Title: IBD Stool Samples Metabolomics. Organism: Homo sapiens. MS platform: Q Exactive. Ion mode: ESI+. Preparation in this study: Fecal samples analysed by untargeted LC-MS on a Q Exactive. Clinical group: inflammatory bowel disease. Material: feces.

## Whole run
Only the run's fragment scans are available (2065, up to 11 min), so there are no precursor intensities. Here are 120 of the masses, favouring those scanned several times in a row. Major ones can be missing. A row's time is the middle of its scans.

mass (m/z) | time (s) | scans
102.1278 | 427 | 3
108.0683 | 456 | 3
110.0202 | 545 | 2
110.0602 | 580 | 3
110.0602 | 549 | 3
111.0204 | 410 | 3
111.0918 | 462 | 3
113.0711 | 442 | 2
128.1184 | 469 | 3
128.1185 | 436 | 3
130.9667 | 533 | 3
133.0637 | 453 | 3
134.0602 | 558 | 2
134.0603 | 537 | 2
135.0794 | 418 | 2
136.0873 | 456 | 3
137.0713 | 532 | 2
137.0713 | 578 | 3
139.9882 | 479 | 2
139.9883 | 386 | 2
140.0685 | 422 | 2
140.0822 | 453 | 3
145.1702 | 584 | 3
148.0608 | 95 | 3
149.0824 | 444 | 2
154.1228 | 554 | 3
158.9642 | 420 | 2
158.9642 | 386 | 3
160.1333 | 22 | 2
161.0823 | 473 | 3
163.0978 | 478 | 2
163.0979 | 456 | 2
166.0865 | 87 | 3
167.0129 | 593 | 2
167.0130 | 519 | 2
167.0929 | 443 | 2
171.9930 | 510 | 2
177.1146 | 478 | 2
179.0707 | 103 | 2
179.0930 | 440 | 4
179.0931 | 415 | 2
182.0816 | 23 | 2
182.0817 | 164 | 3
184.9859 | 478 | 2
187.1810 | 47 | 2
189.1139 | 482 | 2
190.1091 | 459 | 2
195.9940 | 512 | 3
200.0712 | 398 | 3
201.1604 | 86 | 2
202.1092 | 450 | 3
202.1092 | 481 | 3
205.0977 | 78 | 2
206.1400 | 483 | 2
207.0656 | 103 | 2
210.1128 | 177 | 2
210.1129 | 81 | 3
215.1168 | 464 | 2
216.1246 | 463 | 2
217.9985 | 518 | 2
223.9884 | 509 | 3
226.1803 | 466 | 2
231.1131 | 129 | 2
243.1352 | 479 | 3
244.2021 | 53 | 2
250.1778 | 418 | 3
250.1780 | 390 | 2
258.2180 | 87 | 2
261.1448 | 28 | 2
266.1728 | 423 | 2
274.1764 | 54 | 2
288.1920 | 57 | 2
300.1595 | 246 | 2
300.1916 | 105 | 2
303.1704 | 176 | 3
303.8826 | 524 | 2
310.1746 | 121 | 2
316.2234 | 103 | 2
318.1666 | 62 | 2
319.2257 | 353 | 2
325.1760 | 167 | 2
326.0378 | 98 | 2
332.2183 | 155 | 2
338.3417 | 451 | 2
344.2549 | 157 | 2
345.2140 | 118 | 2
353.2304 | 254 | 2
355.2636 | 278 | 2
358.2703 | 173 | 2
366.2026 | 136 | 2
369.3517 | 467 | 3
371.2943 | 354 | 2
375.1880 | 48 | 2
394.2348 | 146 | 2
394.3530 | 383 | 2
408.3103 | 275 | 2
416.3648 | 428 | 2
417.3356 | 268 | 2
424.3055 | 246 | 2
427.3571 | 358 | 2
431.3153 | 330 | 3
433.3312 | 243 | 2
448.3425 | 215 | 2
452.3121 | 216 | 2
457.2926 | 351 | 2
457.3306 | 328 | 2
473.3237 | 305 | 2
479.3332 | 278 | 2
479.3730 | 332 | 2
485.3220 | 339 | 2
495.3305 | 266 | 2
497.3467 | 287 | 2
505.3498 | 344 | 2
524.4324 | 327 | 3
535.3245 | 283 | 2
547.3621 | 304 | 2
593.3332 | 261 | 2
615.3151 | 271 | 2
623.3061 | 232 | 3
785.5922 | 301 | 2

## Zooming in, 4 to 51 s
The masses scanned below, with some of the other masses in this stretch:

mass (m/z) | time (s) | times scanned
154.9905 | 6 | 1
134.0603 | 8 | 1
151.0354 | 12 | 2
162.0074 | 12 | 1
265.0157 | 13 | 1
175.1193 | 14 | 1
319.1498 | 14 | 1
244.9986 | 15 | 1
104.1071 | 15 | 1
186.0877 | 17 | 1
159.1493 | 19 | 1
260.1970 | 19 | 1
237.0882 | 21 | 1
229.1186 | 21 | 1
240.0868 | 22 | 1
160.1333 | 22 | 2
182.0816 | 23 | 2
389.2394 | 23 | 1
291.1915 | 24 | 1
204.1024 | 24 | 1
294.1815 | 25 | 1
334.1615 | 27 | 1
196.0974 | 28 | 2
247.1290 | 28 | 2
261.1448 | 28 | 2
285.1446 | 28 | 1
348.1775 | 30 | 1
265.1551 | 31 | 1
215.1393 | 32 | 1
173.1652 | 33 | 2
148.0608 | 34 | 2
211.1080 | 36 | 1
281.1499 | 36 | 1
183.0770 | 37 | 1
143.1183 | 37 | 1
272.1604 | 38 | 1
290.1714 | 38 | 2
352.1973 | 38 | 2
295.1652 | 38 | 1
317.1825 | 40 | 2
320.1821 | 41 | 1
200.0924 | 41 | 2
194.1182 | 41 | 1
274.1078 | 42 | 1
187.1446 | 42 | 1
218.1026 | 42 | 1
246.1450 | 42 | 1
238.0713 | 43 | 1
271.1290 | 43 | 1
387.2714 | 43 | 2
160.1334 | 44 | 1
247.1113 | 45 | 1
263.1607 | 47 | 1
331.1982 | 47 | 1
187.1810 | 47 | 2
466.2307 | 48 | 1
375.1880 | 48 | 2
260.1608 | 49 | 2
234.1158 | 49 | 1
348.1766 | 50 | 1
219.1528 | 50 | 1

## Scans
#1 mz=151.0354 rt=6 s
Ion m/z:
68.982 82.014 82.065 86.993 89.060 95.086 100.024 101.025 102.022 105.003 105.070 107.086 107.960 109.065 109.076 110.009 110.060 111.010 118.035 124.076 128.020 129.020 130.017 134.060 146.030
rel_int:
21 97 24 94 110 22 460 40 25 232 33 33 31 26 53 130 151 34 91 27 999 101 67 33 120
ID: Probably not a sample metabolite as such: magnesium adduct ion, MgC5H7N2O2+. Confidence 0.79.

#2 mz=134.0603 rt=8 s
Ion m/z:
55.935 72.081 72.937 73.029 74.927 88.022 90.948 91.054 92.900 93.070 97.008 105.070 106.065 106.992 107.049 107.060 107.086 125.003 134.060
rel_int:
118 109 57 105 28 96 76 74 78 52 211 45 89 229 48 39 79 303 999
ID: Tentative composition C8H8NO+. Another ion of the same compound would help confirm this. Much of the strong signal is not assigned to this ion.

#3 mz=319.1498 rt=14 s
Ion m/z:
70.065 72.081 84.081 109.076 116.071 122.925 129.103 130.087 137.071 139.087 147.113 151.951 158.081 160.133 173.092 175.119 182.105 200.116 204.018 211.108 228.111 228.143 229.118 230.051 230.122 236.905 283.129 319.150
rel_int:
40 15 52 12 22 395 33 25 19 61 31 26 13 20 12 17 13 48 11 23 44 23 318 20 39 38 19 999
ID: Tentative composition C13H23N2O7+. Another ion of the same compound would help confirm this. Confidence 0.72.
Assigned peaks: 319.150 C13H23N2O7+ (precursor); 283.129 C13H19N2O5+ loss of 2 H2O; 229.118 C10H17N2O4+ loss of C3H6O3; 228.111 C10H16N2O4+•; 211.108 C10H15N2O3+; 160.133 C8H18NO2+; 147.113 C6H15N2O2+; 139.087 C7H11N2O+; 137.071 C7H9N2O+; 130.087 C6H12NO2+; 129.103 C6H13N2O+; 116.071 C5H10NO2+; 84.081 C5H10N+; 70.065 C4H8N+

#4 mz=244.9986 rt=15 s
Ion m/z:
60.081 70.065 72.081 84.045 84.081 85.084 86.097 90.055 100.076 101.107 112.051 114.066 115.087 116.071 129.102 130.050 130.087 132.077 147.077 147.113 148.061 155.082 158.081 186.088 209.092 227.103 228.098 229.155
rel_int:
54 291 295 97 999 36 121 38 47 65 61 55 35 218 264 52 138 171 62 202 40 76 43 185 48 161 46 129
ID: No annotation.

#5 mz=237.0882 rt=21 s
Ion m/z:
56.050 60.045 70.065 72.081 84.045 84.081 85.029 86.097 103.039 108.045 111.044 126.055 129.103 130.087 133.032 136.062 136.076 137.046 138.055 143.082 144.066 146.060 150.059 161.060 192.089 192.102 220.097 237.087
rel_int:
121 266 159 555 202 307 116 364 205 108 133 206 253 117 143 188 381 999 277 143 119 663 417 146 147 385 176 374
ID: Tentative composition C11H13N2O4+. A better scan would help confirm this.

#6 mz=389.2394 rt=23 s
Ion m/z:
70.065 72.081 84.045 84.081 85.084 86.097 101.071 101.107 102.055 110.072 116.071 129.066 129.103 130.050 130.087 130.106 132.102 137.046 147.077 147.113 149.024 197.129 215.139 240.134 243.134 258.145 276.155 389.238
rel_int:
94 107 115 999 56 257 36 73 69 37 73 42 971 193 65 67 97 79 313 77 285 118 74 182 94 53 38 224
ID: Tentatively glutamylleucyllysine, CC(C)CC(NC(=O)C(N)CCC(=O)O)C(=O)NC(CCCCN)C(=O)O or a related isomer (C17H32N4O6, [M+H]+). Confidence 0.52. Class: Polypeptides.
Chance of each structure for C17H32N4O6 [M+H]+: glutamylleucyllysine, CC(C)CC(NC(=O)C(N)CCC(=O)O)C(=O)NC(CCCCN)C(=O)O (21%); leucylglutamyllysine, CC(C)CC(N)C(=O)NC(CCC(=O)O)C(=O)NC(CCCCN)C(=O)O (9%); glutamylisoleucyllysine, CCC(C)C(NC(=O)C(N)CCC(=O)O)C(=O)NC(CCCCN)C(=O)O (6%); IEK, CCC(C)C(N)C(=O)NC(CCC(=O)O)C(=O)NC(CCCCN)C(=O)O (4%); other (60%)
Assigned peaks: 389.238 C17H33N4O6+ (precursor); 258.145 C11H20N3O4+; 243.134 C11H19N2O4+; 240.134 C11H18N3O3+; 215.139 C10H19N2O3+; 197.129 C10H17N2O2+; 149.024 C8H5O3+; 147.113 C6H15N2O2+; 147.077 C5H11N2O3+; 137.046 C5H5N4O+; 132.102 C6H14NO2+; 130.087 C6H12NO2+; 130.050 C5H8NO3+; 129.103 C6H13N2O+; 129.066 C5H9N2O2+; 116.071 C5H10NO2+; 102.055 C4H8NO2+; 101.107 C5H13N2+; 86.097 C5H12N+; 84.081 C5H10N+; 84.045 C4H6NO+; 72.081 C4H10N+; 70.065 C4H8N+

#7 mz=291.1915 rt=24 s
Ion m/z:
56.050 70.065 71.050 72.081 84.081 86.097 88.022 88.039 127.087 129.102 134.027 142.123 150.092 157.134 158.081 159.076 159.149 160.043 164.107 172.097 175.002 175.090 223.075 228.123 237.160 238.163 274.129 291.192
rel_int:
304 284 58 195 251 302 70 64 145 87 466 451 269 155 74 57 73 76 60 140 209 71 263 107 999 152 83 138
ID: Tentative composition C13H27N2O5+. Another ion of the same compound would help confirm this. Confidence 0.57.
Assigned peaks: 291.192 C13H27N2O5+ (precursor); 237.160 C13H21N2O2+ loss of 3 H2O; 228.123 C11H18NO4+; 172.097 C8H14NO3+; 164.107 C10H14NO+; 159.149 C8H19N2O+; 159.076 C6H11N2O3+; 158.081 C7H12NO3+; 157.134 C8H17N2O+; 150.092 C9H12NO+; 142.123 C8H16NO+; 129.102 C6H13N2O+; 127.087 C6H11N2O+; 88.039 C3H6NO2+; 86.097 C5H12N+; 84.081 C5H10N+; 72.081 C4H10N+; 71.050 C4H7O+; 70.065 C4H8N+; 56.050 C3H6N+

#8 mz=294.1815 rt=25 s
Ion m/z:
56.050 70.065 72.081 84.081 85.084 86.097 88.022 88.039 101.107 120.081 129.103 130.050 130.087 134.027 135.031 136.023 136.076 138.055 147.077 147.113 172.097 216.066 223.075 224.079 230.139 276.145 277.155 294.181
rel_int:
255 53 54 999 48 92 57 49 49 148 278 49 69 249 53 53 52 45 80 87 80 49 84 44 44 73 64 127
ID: [M+H]+ of C15H23N3O3; probably Lysylphenylalanine, NCCCCC(N)C(=O)NC(Cc1ccccc1)C(=O)O or a near isomer. Confidence 0.74. Class: Carboxylic acids and derivatives.
Assigned peaks: 294.181 C15H24N3O3+ (precursor); 277.155 C15H21N2O3+ loss of NH3; 172.097 C8H14NO3+; 147.113 C6H15N2O2+; 147.077 C5H11N2O3+; 138.055 C7H8NO2+; 136.076 C8H10NO+; 130.087 C6H12NO2+; 130.050 C5H8NO3+; 129.103 C6H13N2O+; 120.081 C8H10N+; 101.107 C5H13N2+; 88.039 C3H6NO2+; 86.097 C5H12N+; 84.081 C5H10N+; 72.081 C4H10N+; 70.065 C4H8N+; 56.050 C3H6N+

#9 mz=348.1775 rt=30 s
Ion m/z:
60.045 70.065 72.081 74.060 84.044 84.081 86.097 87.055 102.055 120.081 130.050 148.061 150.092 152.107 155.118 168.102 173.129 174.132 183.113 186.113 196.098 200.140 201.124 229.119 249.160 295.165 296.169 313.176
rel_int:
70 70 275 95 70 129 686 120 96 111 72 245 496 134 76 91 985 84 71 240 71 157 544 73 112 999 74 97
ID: C14H26N3O7+; most likely C14H25N3O7 as [M+H]+. No structure assigned. Confidence 0.97. Class: Polypeptides.
Assigned peaks: 229.119 C10H17N2O4+; 201.124 C9H17N2O3+; 200.140 C9H18N3O2+; 196.098 C10H14NO3+; 186.113 C9H16NO3+; 183.113 C9H15N2O2+; 173.129 C8H17N2O2+; 168.102 C9H14NO2+; 155.118 C8H15N2O+; 152.107 C9H14NO+; 150.092 C9H12NO+; 148.061 C5H10NO4+; 130.050 C5H8NO3+; 120.081 C8H10N+; 102.055 C4H8NO2+; 87.055 C3H7N2O+; 86.097 C5H12N+; 84.081 C5H10N+; 84.044 C4H6NO+; 74.060 C3H8NO+; 72.081 C4H10N+; 70.065 C4H8N+; 60.045 C2H6NO+

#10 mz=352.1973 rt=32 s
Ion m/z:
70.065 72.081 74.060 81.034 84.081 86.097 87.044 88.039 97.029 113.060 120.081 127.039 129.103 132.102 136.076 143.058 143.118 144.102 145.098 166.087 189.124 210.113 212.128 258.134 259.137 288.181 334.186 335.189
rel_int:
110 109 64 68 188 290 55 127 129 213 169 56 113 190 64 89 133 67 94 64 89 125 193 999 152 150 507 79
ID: C15H30NO8+; most likely C15H29NO8 as [M+H]+. No structure assigned. Confidence 0.83. Class: Carboxylic acids and derivatives. A better scan would help confirm this.
Assigned peaks: 334.186 C15H28NO7+ loss of H2O; 288.181 C14H26NO5+ loss of CH2O2 + H2O; 258.134 C12H20NO5+; 166.087 C9H12NO2+; 144.102 C7H14NO2+; 136.076 C8H10NO+; 132.102 C6H14NO2+; 127.039 C6H7O3+; 120.081 C8H10N+; 113.060 C6H9O2+; 97.029 C5H5O2+; 88.039 C3H6NO2+; 87.044 C4H7O2+; 86.097 C5H12N+; 84.081 C5H10N+; 81.034 C5H5O+; 74.060 C3H8NO+; 72.081 C4H10N+; 70.065 C4H8N+

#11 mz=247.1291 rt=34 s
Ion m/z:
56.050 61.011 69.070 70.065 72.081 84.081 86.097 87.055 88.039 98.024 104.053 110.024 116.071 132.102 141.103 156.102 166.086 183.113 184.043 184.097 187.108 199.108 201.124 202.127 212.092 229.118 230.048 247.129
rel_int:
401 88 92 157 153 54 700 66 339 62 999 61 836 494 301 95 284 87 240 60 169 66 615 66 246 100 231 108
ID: Composition C10H19N2O5+; not identified further. Confidence 1.00. Class: Carboxylic acids and derivatives.
Assigned peaks: 247.129 C10H19N2O5+ (precursor); 229.118 C10H17N2O4+ loss of H2O; 212.092 C10H14NO4+ loss of H2O + NH3; 201.124 C9H17N2O3+ loss of CH2O2; 199.108 C9H15N2O3+ loss of CH4O2; 187.108 C8H15N2O3+ loss of C2H4O2; 184.097 C9H14NO3+ loss of CH5NO2; 183.113 C9H15N2O2+ loss of CH2O2 + H2O; 166.086 C9H12NO2+; 156.102 C8H14NO2+ loss of C2H5NO3; 141.103 C7H13N2O+; 132.102 C6H14NO2+; 116.071 C5H10NO2+; 110.024 C5H4NO2+; 98.024 C4H4NO2+; 88.039 C3H6NO2+; 87.055 C3H7N2O+; 86.097 C5H12N+; 84.081 C5H10N+; 72.081 C4H10N+; 70.065 C4H8N+; 69.070 C5H9+; 56.050 C3H6N+

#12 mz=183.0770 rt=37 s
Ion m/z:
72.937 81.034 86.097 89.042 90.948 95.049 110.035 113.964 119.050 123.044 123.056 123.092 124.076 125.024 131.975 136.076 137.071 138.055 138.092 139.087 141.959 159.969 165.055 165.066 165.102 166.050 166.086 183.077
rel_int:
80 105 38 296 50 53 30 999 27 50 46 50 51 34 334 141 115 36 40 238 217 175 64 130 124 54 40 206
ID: Tentative composition C8H11N2O3+. The call may need more than this one scan. Much of the strong signal is not assigned to this ion.

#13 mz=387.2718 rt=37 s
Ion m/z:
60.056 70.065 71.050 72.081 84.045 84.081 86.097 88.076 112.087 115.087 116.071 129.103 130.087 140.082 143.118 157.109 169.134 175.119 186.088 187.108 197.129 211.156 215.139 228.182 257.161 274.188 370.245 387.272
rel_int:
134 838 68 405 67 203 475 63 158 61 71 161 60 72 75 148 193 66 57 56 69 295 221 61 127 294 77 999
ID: C17H35N6O4+; most likely C17H34N6O4 as [M+H]+. No structure assigned. Confidence 0.96. Class: Polypeptides.
Assigned peaks: 387.272 C17H35N6O4+ (precursor); 370.245 C17H32N5O4+ loss of NH3; 274.188 C11H24N5O3+; 257.161 C11H21N4O3+; 228.182 C10H22N5O+; 215.139 C10H19N2O3+; 211.156 C10H19N4O+; 197.129 C10H17N2O2+; 187.108 C8H15N2O3+; 186.088 C7H12N3O3+; 175.119 C6H15N4O2+; 169.134 C9H17N2O+; 157.109 C6H13N4O+; 143.118 C7H15N2O+; 140.082 C6H10N3O+; 130.087 C6H12NO2+; 129.103 C6H13N2O+; 116.071 C5H10NO2+; 115.087 C5H11N2O+; 112.087 C5H10N3+; 88.076 C4H10NO+; 86.097 C5H12N+; 84.081 C5H10N+; 84.045 C4H6NO+; 72.081 C4H10N+; 71.050 C4H7O+; 70.065 C4H8N+

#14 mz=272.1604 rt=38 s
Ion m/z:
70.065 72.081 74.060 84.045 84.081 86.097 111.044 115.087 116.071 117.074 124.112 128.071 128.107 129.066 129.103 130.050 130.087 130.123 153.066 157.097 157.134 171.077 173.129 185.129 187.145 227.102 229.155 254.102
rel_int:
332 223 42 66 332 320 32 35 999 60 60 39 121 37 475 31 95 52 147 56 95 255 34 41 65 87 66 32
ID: C12H22N3O4+; most likely C12H21N3O4 as [M+H]+. No structure assigned. Confidence 0.98. Class: Carboxylic acids and derivatives.
Chance of each structure for C12H21N3O4 [M+H]+: Gly-Val-Pro, CC(C)C(NC(=O)CN)C(=O)N1CCCC1C(=O)O (13%); CCC(C)C(NC(N)=O)C(=O)N1CCCC1C(=O)O (in silico) (4%); other (83%)
Assigned peaks: 229.155 C11H21N2O3+ loss of HNCO; 227.102 C10H15N2O4+ loss of C2H7N; 187.145 C9H19N2O2+ loss of C3H3NO2; 185.129 C9H17N2O2+ loss of C3H5NO2; 171.077 C7H11N2O3+; 157.134 C8H17N2O+; 157.097 C7H13N2O2+; 153.066 C7H9N2O2+; 130.123 C7H16NO+; 130.087 C6H12NO2+; 129.103 C6H13N2O+; 128.107 C7H14NO+; 124.112 C8H14N+; 116.071 C5H10NO2+; 86.097 C5H12N+; 84.081 C5H10N+; 84.045 C4H6NO+; 74.060 C3H8NO+; 72.081 C4H10N+; 70.065 C4H8N+

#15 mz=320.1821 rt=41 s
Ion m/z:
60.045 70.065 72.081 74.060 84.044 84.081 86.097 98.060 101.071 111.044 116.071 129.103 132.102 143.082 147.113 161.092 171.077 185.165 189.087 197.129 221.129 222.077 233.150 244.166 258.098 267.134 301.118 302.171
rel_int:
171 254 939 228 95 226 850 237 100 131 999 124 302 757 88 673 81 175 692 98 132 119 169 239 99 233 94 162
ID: C13H26N3O6+; most likely C13H25N3O6 as [M+H]+. No structure assigned. Confidence 0.96. Class: Carboxylic acids and derivatives.
Chance of each structure for C13H25N3O6 [M+H]+: Ser-Thr-Ile, CCC(C)C(NC(=O)C(NC(=O)C(N)CO)C(C)O)C(=O)O (11%); Ser-Thr-Leu, CC(C)CC(NC(=O)C(NC(=O)C(N)CO)C(C)O)C(=O)O (9%); other (80%)
Assigned peaks: 302.171 C13H24N3O5+ loss of H2O; 267.134 C13H19N2O4+ loss of 2 H2O + NH3; 244.166 C11H22N3O3+ loss of C2H4O3; 233.150 C10H21N2O4+ loss of C3H5NO2; 221.129 C12H17N2O2+; 197.129 C10H17N2O2+; 189.087 C7H13N2O4+; 185.165 C10H21N2O+; 171.077 C7H11N2O3+; 161.092 C6H13N2O3+; 147.113 C6H15N2O2+; 143.082 C6H11N2O2+; 132.102 C6H14NO2+; 129.103 C6H13N2O+; 116.071 C5H10NO2+; 111.044 C6H7O2+; 101.071 C4H9N2O+; 98.060 C5H8NO+; 86.097 C5H12N+; 84.081 C5H10N+; 84.044 C4H6NO+; 74.060 C3H8NO+; 72.081 C4H10N+; 70.065 C4H8N+; 60.045 C2H6NO+

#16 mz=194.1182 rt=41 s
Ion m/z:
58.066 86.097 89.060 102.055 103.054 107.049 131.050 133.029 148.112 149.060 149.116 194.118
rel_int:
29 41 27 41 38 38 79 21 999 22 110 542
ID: C11H16NO2+; most likely C11H15NO2 as [M+H]+. No structure assigned. Confidence 0.96. Class: Carboxylic acids and derivatives.
Chance of each structure for C11H15NO2 [M+H]+: N,N-Dimethyl-phenylalanine, CN(C)C(Cc1ccccc1)C(=O)O (27%); other (73%)
Assigned peaks: 194.118 C11H16NO2+ (precursor); 148.112 C10H14N+ loss of CH2O2; 131.050 C9H7O+; 102.055 C4H8NO2+ loss of C7H8; 86.097 C5H12N+

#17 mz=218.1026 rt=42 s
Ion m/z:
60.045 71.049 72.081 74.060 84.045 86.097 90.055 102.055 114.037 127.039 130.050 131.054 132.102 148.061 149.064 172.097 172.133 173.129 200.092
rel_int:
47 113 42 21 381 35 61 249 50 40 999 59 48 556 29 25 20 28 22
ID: C9H16NO5+; most likely C9H15NO5 as [M+H]+. No structure assigned. Confidence 0.97. Class: Carboxylic acids and derivatives.
Chance of each structure for C9H15NO5 [M+H]+: 2-(butanoylamino)pentanedioic acid, CCCC(=O)NC(CCC(=O)O)C(=O)O (43%); other (57%)
Assigned peaks: 148.061 C5H10NO4+ loss of C4H6O; 132.102 C6H14NO2+ loss of C3H2O3; 130.050 C5H8NO3+ loss of C4H8O2; 127.039 C6H7O3+ loss of C3H9NO2; 102.055 C4H8NO2+; 90.055 C3H8NO2+; 84.045 C4H6NO+; 72.081 C4H10N+; 71.049 C4H7O+; 60.045 C2H6NO+

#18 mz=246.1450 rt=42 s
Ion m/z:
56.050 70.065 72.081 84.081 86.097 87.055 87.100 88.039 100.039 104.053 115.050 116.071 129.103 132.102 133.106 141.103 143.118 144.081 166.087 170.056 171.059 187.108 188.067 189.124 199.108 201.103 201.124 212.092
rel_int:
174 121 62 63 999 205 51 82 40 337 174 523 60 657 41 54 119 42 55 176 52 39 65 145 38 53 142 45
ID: Level 3: related to the [M+H]+ ion of aspartylleucine, CC(C)CC(NC(=O)C(N)CC(=O)O)C(=O)O, with +HN -O (-0.9840 Da). (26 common, 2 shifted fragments) Ion C10H20N3O4+, neutral C10H19N3O4. The formula is firmer than the structure.
Assigned peaks: 201.124 C9H17N2O3+ loss of CH3NO; 189.124 C8H17N2O3+ loss of C2H3NO; 187.108 C8H15N2O3+ loss of C2H5NO; 166.087 C9H12NO2+; 143.118 C7H15N2O+; 141.103 C7H13N2O+; 132.102 C6H14NO2+; 129.103 C6H13N2O+; 116.071 C5H10NO2+; 115.050 C4H7N2O2+; 88.039 C3H6NO2+; 87.055 C3H7N2O+; 86.097 C5H12N+; 84.081 C5H10N+; 72.081 C4H10N+; 70.065 C4H8N+; 56.050 C3H6N+

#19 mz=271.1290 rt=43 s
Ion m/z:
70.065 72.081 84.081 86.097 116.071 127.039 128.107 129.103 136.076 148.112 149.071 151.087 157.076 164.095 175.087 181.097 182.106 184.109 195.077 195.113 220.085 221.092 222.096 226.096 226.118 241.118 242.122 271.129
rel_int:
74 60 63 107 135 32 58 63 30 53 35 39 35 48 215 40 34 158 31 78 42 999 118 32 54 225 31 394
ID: C12H19N2O5+; most likely C12H18N2O5 as [M+H]+. No structure assigned. Confidence 0.81.
Assigned peaks: 271.129 C12H19N2O5+ (precursor); 241.118 C11H17N2O4+ loss of CH2O; 221.092 C11H13N2O3+; 195.113 C10H15N2O2+ loss of C2H4O3; 181.097 C9H13N2O2+ loss of C3H6O3; 175.087 C10H11N2O+; 148.112 C10H14N+; 129.103 C6H13N2O+; 128.107 C7H14NO+; 116.071 C5H10NO2+; 86.097 C5H12N+; 84.081 C5H10N+; 72.081 C4H10N+; 70.065 C4H8N+

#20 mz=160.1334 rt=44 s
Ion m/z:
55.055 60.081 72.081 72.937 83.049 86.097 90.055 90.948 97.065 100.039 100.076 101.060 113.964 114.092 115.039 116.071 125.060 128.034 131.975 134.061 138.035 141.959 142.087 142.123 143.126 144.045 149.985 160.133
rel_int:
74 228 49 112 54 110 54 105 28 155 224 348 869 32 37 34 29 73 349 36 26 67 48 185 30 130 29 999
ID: Composition C8H18NO2+; not identified further.

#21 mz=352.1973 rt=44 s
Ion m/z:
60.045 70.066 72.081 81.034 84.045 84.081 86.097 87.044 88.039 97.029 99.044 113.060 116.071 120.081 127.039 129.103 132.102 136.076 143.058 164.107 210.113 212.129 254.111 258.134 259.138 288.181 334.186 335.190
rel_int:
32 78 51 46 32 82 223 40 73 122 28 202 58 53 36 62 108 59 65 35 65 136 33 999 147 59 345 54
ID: Composition C15H30NO8+; not identified further. Confidence 0.93. Class: Carboxylic acids and derivatives.
Assigned peaks: 334.186 C15H28NO7+ loss of H2O; 288.181 C14H26NO5+ loss of CH2O2 + H2O; 258.134 C12H20NO5+; 136.076 C8H10NO+; 132.102 C6H14NO2+; 120.081 C8H10N+; 116.071 C5H10NO2+; 113.060 C6H9O2+; 97.029 C5H5O2+; 88.039 C3H6NO2+; 87.044 C4H7O2+; 86.097 C5H12N+; 84.081 C5H10N+; 81.034 C5H5O+; 72.081 C4H10N+; 70.066 C4H8N+

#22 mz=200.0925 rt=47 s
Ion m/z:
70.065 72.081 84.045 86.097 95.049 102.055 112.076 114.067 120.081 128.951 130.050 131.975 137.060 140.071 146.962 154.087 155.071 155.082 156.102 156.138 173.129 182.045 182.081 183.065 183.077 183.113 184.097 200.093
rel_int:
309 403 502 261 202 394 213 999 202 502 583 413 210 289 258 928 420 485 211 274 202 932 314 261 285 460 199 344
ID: Tentative composition C9H14NO4+. A better scan would help confirm this. Confidence 0.83.
Assigned peaks: 200.093 C9H14NO4+ (precursor); 183.065 C9H11O4+ loss of NH3; 182.081 C9H12NO3+ loss of H2O; 156.102 C8H14NO2+ loss of CO2; 155.071 C8H11O3+ loss of CH3NO; 154.087 C8H12NO2+ loss of CH2O2; 140.071 C7H10NO2+ loss of C2H4O2; 137.060 C8H9O2+ loss of CH5NO2; 130.050 C5H8NO3+ loss of C4H6O; 120.081 C8H10N+ loss of CH4O4; 112.076 C6H10NO+ loss of C3H4O3; 102.055 C4H8NO2+ loss of C5H6O2; 95.049 C6H7O+; 86.097 C5H12N+; 84.045 C4H6NO+; 72.081 C4H10N+; 70.065 C4H8N+

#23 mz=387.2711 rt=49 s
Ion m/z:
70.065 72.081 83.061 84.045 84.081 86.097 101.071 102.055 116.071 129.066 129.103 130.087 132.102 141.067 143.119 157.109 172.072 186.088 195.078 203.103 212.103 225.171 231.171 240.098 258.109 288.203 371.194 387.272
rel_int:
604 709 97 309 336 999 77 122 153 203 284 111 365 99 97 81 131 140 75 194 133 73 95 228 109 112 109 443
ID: Tentative composition C17H35N6O4+. A better scan would help confirm this. Confidence 0.72.
Chance of each structure for C17H34N6O4 [M+H]+: Arg-Val-Ile, CCC(C)C(NC(=O)C(NC(=O)C(N)CCCN=C(N)N)C(C)C)C(=O)O (10%); Arg-Val-Leu, CC(C)CC(NC(=O)C(NC(=O)C(N)CCCN=C(N)N)C(C)C)C(=O)O (6%); other (84%)
Assigned peaks: 387.272 C17H35N6O4+ (precursor); 288.203 C12H26N5O3+ loss of C5H9NO; 231.171 C11H23N2O3+; 225.171 C11H21N4O+; 212.103 C9H14N3O3+; 195.078 C9H11N2O3+; 186.088 C7H12N3O3+; 172.072 C6H10N3O3+; 157.109 C6H13N4O+; 143.119 C7H15N2O+; 141.067 C6H9N2O2+; 132.102 C6H14NO2+; 130.087 C6H12NO2+; 129.103 C6H13N2O+; 129.066 C5H9N2O2+; 116.071 C5H10NO2+; 102.055 C4H8NO2+; 101.071 C4H9N2O+; 86.097 C5H12N+; 84.081 C5H10N+; 84.045 C4H6NO+; 83.061 C4H7N2+; 72.081 C4H10N+; 70.065 C4H8N+

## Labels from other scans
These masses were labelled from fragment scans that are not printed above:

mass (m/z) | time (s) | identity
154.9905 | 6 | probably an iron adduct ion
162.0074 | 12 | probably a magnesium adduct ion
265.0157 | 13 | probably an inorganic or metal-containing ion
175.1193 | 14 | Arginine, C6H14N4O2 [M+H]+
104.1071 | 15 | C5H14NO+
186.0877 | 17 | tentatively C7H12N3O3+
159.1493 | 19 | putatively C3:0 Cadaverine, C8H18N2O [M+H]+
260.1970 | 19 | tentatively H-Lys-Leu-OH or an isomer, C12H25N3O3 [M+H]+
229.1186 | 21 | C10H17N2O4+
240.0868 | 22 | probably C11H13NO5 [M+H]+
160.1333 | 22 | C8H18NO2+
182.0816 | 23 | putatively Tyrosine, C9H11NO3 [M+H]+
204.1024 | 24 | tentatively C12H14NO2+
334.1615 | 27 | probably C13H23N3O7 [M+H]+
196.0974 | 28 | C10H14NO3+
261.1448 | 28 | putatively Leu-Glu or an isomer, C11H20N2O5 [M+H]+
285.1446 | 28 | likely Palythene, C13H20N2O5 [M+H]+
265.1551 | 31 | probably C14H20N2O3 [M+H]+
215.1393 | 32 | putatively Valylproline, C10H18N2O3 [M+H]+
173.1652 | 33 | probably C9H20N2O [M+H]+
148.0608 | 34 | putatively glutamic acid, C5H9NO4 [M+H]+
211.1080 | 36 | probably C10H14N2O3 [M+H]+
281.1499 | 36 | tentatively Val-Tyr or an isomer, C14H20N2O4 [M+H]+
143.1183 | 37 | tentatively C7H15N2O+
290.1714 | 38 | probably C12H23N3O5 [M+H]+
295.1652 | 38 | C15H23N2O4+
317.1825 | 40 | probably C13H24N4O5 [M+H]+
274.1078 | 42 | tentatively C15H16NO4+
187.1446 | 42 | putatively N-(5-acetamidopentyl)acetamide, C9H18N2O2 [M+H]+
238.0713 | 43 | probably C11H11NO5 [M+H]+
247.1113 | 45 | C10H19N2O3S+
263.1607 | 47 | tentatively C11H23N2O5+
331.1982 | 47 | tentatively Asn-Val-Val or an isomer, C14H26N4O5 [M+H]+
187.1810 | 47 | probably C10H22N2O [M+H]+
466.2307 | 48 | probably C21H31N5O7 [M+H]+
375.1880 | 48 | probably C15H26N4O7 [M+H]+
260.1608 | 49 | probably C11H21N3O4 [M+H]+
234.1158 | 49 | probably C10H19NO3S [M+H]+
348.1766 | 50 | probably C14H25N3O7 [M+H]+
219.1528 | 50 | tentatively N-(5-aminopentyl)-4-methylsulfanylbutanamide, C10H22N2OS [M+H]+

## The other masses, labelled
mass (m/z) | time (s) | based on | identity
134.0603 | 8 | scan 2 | tentatively C8H8NO+ (the spectrum may be mixed)
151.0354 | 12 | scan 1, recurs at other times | probably a magnesium adduct ion (perhaps background, or a peak's tail)
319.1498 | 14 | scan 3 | tentatively C13H23N2O7+
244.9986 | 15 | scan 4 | unknown
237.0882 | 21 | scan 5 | tentatively C11H13N2O4+
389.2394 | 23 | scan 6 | tentatively glutamylleucyllysine or an isomer, C17H32N4O6 [M+H]+
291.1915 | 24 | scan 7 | tentatively C13H27N2O5+
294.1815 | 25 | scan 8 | likely Lysylphenylalanine or an isomer, C15H23N3O3 [M+H]+
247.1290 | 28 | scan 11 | C10H19N2O5+
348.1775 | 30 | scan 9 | probably C14H25N3O7 [M+H]+
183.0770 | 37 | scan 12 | tentatively C8H11N2O3+ (the spectrum may be mixed)
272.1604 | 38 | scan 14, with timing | probably [M+H-H2O]+ of the molecule that gives 290.1714 (C12H23N3O5)
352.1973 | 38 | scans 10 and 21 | probably C15H29NO8 [M+H]+
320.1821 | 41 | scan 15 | probably C13H25N3O6 [M+H]+
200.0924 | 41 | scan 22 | tentatively C9H14NO4+
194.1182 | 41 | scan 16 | probably C11H15NO2 [M+H]+
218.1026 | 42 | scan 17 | probably C9H15NO5 [M+H]+
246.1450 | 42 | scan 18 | probably C10H19N3O4 [M+H]+
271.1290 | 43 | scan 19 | probably C12H18N2O5 [M+H]+
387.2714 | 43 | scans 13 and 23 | probably C17H34N6O4 [M+H]+
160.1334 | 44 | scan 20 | probably C8H18NO2+

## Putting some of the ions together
- At 38 s, 2 masses probably come from one molecule, C12H23N3O5: 290.1714 [M+H]+ and 272.1604 [M+H-H2O]+.